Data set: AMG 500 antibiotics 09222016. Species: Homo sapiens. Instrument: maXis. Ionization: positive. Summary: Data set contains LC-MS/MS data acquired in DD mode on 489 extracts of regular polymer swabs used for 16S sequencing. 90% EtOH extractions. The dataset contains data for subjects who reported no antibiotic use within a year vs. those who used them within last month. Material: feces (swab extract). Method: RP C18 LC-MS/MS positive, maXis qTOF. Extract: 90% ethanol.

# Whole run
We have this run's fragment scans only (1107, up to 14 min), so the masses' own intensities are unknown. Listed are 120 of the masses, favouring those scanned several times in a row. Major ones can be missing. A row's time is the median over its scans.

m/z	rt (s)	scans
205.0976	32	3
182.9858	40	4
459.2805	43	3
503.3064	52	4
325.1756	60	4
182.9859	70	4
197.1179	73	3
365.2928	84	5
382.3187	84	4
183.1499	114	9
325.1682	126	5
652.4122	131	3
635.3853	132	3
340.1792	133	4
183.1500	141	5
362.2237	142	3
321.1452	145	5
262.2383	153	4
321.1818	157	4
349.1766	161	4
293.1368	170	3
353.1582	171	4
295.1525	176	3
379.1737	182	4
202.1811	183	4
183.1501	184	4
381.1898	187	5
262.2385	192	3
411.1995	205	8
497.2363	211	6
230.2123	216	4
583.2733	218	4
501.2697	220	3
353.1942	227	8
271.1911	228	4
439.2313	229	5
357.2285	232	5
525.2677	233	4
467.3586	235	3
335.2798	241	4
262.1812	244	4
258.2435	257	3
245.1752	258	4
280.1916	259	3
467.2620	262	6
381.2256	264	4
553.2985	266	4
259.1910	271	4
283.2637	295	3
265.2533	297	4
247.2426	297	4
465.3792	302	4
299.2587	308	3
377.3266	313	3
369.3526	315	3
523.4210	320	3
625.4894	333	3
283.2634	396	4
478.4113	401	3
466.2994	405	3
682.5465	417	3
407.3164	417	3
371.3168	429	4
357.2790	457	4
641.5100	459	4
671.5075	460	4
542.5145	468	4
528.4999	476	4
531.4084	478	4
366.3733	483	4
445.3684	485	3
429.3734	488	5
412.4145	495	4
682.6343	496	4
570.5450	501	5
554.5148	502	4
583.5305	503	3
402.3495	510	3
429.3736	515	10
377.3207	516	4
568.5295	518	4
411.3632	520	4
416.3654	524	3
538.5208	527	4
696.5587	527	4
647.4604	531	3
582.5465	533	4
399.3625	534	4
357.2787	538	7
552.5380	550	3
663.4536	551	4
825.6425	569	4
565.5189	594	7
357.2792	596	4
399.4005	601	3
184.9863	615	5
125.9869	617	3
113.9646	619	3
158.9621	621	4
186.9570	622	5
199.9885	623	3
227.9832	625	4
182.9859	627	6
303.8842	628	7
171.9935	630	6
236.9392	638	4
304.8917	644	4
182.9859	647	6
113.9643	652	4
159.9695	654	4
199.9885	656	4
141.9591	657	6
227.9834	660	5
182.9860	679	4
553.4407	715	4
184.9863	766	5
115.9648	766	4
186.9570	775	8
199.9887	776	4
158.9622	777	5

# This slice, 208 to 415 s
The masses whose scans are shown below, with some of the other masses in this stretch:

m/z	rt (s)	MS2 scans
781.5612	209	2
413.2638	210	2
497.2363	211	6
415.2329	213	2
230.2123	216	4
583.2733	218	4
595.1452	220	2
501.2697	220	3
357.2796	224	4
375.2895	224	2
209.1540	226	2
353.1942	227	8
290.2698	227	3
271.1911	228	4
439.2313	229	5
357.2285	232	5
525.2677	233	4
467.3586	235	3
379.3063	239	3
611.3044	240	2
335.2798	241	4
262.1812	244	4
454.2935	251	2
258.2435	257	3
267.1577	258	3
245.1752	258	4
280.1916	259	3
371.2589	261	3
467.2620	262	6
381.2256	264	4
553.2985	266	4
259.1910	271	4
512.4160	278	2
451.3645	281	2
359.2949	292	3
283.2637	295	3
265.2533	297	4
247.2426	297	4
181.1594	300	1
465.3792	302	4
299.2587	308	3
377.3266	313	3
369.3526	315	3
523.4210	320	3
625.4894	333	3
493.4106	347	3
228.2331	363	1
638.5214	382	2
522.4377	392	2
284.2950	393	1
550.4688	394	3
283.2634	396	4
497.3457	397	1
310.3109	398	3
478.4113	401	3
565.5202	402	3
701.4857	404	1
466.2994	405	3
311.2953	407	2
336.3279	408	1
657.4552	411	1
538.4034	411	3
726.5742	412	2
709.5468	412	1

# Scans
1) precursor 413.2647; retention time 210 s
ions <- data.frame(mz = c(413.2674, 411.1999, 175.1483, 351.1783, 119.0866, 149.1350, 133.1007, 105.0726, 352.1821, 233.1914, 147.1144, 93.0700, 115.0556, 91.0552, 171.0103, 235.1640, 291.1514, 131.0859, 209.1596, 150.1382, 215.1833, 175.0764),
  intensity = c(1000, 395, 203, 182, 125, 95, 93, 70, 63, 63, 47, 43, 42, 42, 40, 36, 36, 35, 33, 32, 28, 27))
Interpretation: Tentative composition C24H38NaO4+. A better scan would help confirm this.

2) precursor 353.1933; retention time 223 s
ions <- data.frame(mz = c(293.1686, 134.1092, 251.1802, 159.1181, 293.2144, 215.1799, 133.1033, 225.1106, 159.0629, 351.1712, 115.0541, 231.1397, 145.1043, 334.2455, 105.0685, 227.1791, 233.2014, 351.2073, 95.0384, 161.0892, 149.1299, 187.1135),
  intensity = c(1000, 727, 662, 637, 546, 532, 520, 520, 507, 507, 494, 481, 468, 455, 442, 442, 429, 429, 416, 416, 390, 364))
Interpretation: Small ions: 159.1181 C12H15+, 115.0541 C9H7+.

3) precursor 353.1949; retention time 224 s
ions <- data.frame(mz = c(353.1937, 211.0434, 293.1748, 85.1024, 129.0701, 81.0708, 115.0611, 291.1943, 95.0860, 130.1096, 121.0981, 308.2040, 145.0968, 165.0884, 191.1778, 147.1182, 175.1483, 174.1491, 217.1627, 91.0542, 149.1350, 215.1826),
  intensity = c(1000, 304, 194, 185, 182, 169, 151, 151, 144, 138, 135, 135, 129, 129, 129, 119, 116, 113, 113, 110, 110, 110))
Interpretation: Tentative composition C17H30NaO6+. A better scan would help confirm this.

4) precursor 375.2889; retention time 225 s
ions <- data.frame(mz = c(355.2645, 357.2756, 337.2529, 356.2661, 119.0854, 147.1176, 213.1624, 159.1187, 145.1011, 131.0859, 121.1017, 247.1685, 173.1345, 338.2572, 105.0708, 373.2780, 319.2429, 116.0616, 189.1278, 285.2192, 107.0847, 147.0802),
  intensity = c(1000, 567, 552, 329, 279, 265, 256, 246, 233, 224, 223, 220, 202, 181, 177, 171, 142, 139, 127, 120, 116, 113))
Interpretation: Ion formula C24H39O3+; adduct and structure open.

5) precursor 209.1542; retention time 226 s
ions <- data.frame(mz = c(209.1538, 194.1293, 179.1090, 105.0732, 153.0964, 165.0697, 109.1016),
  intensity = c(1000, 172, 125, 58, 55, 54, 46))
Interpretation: Ion formula C13H21O2+; adduct and structure open. A better scan would help confirm this.

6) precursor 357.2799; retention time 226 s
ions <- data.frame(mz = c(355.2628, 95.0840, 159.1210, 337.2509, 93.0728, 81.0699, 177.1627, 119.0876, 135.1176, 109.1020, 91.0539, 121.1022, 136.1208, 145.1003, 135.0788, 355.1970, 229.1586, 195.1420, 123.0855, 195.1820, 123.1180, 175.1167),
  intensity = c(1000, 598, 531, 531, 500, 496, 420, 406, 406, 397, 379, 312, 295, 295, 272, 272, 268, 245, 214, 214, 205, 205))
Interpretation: Tentative composition C24H37O2+.

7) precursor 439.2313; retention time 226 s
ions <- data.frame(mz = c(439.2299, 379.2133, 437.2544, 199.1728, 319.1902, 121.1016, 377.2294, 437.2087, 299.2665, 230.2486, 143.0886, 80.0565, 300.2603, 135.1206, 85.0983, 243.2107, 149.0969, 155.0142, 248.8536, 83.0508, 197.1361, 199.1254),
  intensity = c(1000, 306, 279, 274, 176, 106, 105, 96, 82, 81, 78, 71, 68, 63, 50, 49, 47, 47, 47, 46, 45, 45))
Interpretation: Tentative composition C21H36NaO8+.

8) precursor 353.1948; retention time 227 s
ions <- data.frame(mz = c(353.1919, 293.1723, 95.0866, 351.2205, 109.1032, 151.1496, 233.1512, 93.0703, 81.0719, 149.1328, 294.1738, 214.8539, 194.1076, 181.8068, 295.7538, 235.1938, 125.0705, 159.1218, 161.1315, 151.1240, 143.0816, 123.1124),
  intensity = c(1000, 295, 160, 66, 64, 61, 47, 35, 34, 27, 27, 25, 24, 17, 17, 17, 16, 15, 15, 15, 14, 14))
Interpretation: Small ions: 151.1496 C11H19+, 149.1328 C11H17+, 95.0866 C7H11+, 93.0703 C7H9+.

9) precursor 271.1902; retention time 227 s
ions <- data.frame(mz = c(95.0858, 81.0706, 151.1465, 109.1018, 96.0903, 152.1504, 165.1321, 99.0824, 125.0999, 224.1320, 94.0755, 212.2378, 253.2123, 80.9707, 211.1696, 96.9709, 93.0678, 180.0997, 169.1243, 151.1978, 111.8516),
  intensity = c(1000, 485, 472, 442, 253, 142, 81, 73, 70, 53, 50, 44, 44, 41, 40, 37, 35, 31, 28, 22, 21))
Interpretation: Tentative composition C15H27O4+. A better scan would help confirm this. Estimated probability 0.82.
Annotated peaks: 109.1018 C8H13+ | 95.0858 C7H11+ | 81.0706 C6H9+

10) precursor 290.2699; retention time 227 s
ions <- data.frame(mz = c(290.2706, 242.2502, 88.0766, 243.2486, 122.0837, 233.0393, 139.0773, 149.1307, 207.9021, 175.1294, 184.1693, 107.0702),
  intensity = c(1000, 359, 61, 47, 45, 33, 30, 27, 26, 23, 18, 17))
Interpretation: C16H36NO3+; most likely C16H35NO3 as [M+H]+. No structure assigned. A better scan would help confirm this. Estimated probability 0.80.
Annotated peaks: 290.2706 C16H36NO3+ precursor | 242.2502 C15H32NO+ (loss of CH4O2) | 107.0702 C4H11O3+ | 88.0766 C4H10NO+

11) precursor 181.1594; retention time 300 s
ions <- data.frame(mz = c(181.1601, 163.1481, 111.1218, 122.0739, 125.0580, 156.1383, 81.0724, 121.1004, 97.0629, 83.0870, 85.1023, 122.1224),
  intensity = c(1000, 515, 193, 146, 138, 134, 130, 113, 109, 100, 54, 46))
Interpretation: Ion formula C12H21O+; adduct and structure open.

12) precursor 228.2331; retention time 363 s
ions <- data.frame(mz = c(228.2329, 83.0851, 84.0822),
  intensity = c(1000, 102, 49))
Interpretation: Tentative composition C14H30NO+. A better scan would help confirm this. Estimated probability 0.71.
Annotated peaks: 228.2329 C14H30NO+ precursor | 83.0851 C6H11+

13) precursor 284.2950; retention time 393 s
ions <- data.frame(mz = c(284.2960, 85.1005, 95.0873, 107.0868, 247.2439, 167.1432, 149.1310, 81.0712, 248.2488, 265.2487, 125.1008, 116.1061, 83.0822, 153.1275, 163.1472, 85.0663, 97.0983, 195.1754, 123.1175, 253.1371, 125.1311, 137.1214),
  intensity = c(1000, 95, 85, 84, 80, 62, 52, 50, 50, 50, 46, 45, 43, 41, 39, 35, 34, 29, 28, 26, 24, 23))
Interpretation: Tentative composition C18H38NO+.

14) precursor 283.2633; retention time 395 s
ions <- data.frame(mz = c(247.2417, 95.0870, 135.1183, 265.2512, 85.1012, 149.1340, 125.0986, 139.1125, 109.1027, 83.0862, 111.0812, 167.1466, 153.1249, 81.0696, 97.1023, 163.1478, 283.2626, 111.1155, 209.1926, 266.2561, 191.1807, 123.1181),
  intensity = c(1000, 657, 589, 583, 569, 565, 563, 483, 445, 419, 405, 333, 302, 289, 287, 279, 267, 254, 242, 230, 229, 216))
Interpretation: Ion formula C18H35O2+; adduct and structure open. A better scan would help confirm this.

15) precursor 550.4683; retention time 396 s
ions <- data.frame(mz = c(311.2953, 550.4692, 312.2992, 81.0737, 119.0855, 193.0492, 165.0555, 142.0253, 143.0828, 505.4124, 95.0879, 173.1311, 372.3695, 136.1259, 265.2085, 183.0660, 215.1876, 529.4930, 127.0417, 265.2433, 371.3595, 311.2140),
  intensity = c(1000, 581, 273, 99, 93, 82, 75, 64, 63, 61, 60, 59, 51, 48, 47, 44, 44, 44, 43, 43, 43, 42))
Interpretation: Ion formula C30H64NO7+; adduct and structure open. A better scan would help confirm this. Some main peaks are unassigned, so the spectrum may be mixed.

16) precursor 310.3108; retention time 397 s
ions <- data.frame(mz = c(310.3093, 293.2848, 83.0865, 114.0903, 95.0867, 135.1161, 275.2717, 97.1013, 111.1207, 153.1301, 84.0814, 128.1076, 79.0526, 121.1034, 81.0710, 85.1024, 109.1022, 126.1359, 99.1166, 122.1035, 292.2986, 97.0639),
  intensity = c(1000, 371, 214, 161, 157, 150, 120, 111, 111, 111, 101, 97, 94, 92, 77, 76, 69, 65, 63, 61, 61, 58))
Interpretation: Precursor loses NH3 to 293.2848. Small ions: 109.1022 C8H13+, 99.1166 C7H15+, 97.1013 C7H13+, 95.0867 C7H11+, 85.1024 C6H13+, 84.0814 C5H10N+, 83.0865 C6H11+, 81.0710 C6H9+.

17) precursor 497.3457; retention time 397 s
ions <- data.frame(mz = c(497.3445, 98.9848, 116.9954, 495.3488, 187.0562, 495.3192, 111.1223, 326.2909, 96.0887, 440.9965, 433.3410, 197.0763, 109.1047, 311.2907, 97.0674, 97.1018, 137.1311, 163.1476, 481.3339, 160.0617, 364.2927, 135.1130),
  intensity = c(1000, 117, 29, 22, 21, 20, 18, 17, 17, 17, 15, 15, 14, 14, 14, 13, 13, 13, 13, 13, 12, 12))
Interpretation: Tentative composition C26H50NaO7+. This ion alone may not settle the call.

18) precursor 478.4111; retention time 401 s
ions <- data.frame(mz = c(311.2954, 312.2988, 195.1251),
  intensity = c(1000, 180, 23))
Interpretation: Ion formula C26H56NO6+; adduct and structure open. Some main peaks are unassigned, so the spectrum may be mixed.

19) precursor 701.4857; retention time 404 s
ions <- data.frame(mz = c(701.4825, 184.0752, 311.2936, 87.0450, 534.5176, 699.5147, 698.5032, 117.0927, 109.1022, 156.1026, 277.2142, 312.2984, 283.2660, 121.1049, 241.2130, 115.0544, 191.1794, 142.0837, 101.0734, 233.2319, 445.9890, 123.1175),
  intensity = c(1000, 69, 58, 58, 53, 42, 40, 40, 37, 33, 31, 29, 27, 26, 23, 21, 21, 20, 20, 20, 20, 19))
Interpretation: Small ions: 123.1175 C9H15+, 115.0544 C9H7+, 109.1022 C8H13+, 87.0450 C4H7O2+.

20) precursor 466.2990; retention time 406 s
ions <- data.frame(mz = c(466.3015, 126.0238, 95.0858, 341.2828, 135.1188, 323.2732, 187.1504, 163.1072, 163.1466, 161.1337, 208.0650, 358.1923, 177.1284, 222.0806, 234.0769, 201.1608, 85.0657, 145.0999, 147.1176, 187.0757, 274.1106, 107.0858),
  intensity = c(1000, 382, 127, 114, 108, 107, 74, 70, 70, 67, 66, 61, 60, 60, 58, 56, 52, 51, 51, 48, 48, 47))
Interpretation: Ion formula C26H44NO4S+; adduct and structure open.

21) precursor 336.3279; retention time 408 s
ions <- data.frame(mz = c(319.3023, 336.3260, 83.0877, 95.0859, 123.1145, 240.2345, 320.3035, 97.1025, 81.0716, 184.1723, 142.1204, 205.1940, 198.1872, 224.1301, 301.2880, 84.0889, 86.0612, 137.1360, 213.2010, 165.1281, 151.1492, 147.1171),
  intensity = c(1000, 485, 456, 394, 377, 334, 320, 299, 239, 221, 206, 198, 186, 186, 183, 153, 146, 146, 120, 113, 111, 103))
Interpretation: A weak lead: FA 22:2 amide, C22H41NO, [M+H]+.

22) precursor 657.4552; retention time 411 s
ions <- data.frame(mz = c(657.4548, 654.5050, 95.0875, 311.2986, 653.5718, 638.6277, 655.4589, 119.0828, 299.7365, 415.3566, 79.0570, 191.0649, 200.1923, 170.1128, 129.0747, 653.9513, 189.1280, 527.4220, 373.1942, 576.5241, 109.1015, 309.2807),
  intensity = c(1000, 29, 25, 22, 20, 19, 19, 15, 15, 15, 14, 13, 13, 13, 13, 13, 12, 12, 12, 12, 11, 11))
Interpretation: Tentative composition C34H66NaO10+. A better scan would help confirm this.

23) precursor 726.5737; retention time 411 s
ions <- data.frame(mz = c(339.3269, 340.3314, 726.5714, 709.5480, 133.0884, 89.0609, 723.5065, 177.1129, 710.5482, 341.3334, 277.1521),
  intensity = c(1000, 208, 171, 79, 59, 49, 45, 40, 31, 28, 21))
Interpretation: C38H80NO11+; most likely C38H76O11 as [M+NH4]+. No structure assigned. Estimated probability 0.77.
Possible structures for C38H76O11 [M+NH4]+ (probability): 0.23 CCCCCCCCC=CCCCCCCCCOCCOCCOCCOCCOCCOCCOCCOCCOCCOCCO | 0.11 CCCCCCCCCCCCCCCCCCCC(=O)OCCOCCOCCOCCOCCOCCOCCOCCOCCO (in silico) | 0.66 none of these
Annotated peaks: 726.5714 C38H80NO11+ precursor | 709.5480 C38H77O11+ (loss of NH3) | 339.3269 C22H43O2+

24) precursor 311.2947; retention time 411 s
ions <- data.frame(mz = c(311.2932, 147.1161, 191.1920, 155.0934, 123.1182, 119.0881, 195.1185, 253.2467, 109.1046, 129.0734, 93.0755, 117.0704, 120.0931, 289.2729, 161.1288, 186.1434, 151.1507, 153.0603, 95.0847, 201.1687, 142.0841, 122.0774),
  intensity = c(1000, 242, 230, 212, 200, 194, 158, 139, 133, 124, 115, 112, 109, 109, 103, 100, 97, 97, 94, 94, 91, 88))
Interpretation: Small ions: 123.1182 C9H15+.

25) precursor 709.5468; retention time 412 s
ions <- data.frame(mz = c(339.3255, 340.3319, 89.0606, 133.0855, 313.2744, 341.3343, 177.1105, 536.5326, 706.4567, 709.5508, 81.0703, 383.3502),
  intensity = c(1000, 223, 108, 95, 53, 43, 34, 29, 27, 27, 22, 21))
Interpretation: Elutes with scan 23, and the two masses fit one molecule, C38H76O11, as [M+NH4]+ there and [M+H]+ here. The ion is then C38H77O11+.
Annotated peaks: 709.5508 C38H77O11+ precursor | 339.3255 C22H43O2+ | 313.2744 C19H37O3+

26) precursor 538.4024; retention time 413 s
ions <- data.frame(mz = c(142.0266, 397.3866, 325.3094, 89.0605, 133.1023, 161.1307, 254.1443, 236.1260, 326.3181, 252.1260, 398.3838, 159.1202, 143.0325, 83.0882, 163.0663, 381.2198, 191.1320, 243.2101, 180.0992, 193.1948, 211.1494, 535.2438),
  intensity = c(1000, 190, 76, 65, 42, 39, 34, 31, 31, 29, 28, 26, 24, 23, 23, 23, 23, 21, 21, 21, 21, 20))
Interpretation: [M+H]+ of C31H56NO4P; a weak lead is CCC(CCC(C)C1CCC2C3CC=C4CC(OP(=O)(O)OCCN)CCC4(C)C3CCC12C)C(C)C or something close to it. Estimated probability 0.58. Likely class: Steroids and steroid derivatives.
Possible structures for C31H56NO4P [M+H]+ (probability): 0.15 CCC(CCC(C)C1CCC2C3CC=C4CC(OP(=O)(O)OCCN)CCC4(C)C3CCC12C)C(C)C | 0.85 none of these
Annotated peaks: 397.3866 C29H49+ | 142.0266 C2H9NO4P+ | 133.1023 C10H13+

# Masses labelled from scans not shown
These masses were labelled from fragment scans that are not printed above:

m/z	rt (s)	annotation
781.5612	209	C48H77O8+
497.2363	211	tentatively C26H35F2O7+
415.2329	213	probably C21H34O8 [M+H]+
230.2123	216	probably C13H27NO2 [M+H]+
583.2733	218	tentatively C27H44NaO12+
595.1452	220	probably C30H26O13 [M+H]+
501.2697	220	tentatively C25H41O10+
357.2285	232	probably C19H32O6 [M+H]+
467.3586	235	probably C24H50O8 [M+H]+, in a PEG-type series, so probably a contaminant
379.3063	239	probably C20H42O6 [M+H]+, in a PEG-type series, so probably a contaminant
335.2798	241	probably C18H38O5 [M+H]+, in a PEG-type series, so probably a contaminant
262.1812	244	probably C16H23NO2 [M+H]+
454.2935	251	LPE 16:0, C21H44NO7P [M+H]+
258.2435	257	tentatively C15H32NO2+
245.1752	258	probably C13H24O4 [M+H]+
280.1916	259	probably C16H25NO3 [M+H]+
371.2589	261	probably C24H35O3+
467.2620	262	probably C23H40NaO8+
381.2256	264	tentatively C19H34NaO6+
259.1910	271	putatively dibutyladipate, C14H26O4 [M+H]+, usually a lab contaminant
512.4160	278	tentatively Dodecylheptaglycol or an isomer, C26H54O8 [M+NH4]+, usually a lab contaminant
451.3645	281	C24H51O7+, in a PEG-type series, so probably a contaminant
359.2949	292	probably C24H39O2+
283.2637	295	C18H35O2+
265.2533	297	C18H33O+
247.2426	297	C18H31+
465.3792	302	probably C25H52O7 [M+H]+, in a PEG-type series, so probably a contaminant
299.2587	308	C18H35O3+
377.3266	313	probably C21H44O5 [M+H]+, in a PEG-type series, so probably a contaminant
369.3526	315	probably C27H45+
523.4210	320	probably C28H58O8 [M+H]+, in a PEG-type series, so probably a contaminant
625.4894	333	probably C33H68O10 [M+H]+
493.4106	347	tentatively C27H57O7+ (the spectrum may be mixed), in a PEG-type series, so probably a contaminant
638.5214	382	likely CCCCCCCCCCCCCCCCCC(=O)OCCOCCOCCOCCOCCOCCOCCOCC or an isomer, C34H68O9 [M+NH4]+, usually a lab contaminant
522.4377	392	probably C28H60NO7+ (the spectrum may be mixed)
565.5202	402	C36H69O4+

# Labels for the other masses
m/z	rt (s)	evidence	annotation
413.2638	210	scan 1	tentatively C24H38NaO4+
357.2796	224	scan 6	tentatively C24H37O2+
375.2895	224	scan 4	probably C24H39O3+
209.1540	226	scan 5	probably C13H21O2+
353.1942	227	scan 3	tentatively C17H30NaO6+
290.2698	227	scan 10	probably C16H35NO3 [M+H]+
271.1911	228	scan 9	tentatively C15H27O4+
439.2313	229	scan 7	tentatively C21H36NaO8+
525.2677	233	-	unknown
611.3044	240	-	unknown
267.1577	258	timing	probably [M+Na]+ of the molecule that gives 245.1752 (C13H24O4)
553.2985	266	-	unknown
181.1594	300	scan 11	probably C12H21O+
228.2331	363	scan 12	tentatively C14H30NO+
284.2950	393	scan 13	tentatively C18H38NO+
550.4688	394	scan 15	probably C30H64NO7+ (the spectrum may be mixed), in a PEG-type series, so probably a contaminant
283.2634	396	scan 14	probably C18H35O2+
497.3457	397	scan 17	tentatively C26H50NaO7+
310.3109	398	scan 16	unknown
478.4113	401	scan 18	probably C26H56NO6+ (the spectrum may be mixed)
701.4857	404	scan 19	unknown
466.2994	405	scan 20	probably C26H44NO4S+
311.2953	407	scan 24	unknown
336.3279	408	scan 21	tentatively FA 22:2 amide, C22H41NO [M+H]+, usually a lab contaminant
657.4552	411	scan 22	tentatively C34H66NaO10+
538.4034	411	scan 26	tentatively CCC(CCC(C)C1CCC2C3CC=C4CC(OP(=O)(O)OCCN)CCC4(C)C3CCC12C)C(C)C or an isomer, C31H56NO4P [M+H]+
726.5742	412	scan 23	probably C38H76O11 [M+NH4]+
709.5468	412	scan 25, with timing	probably [M+H]+ of the molecule that gives 726.5742 (C38H76O11)

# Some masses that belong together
- At 258 s, 2 masses probably come from one molecule, C13H24O4: 245.1752 [M+H]+ and 267.1577 [M+Na]+.
- At 412 s, 2 masses probably come from one molecule, C38H76O11: 726.5742 [M+NH4]+ and 709.5468 [M+H]+.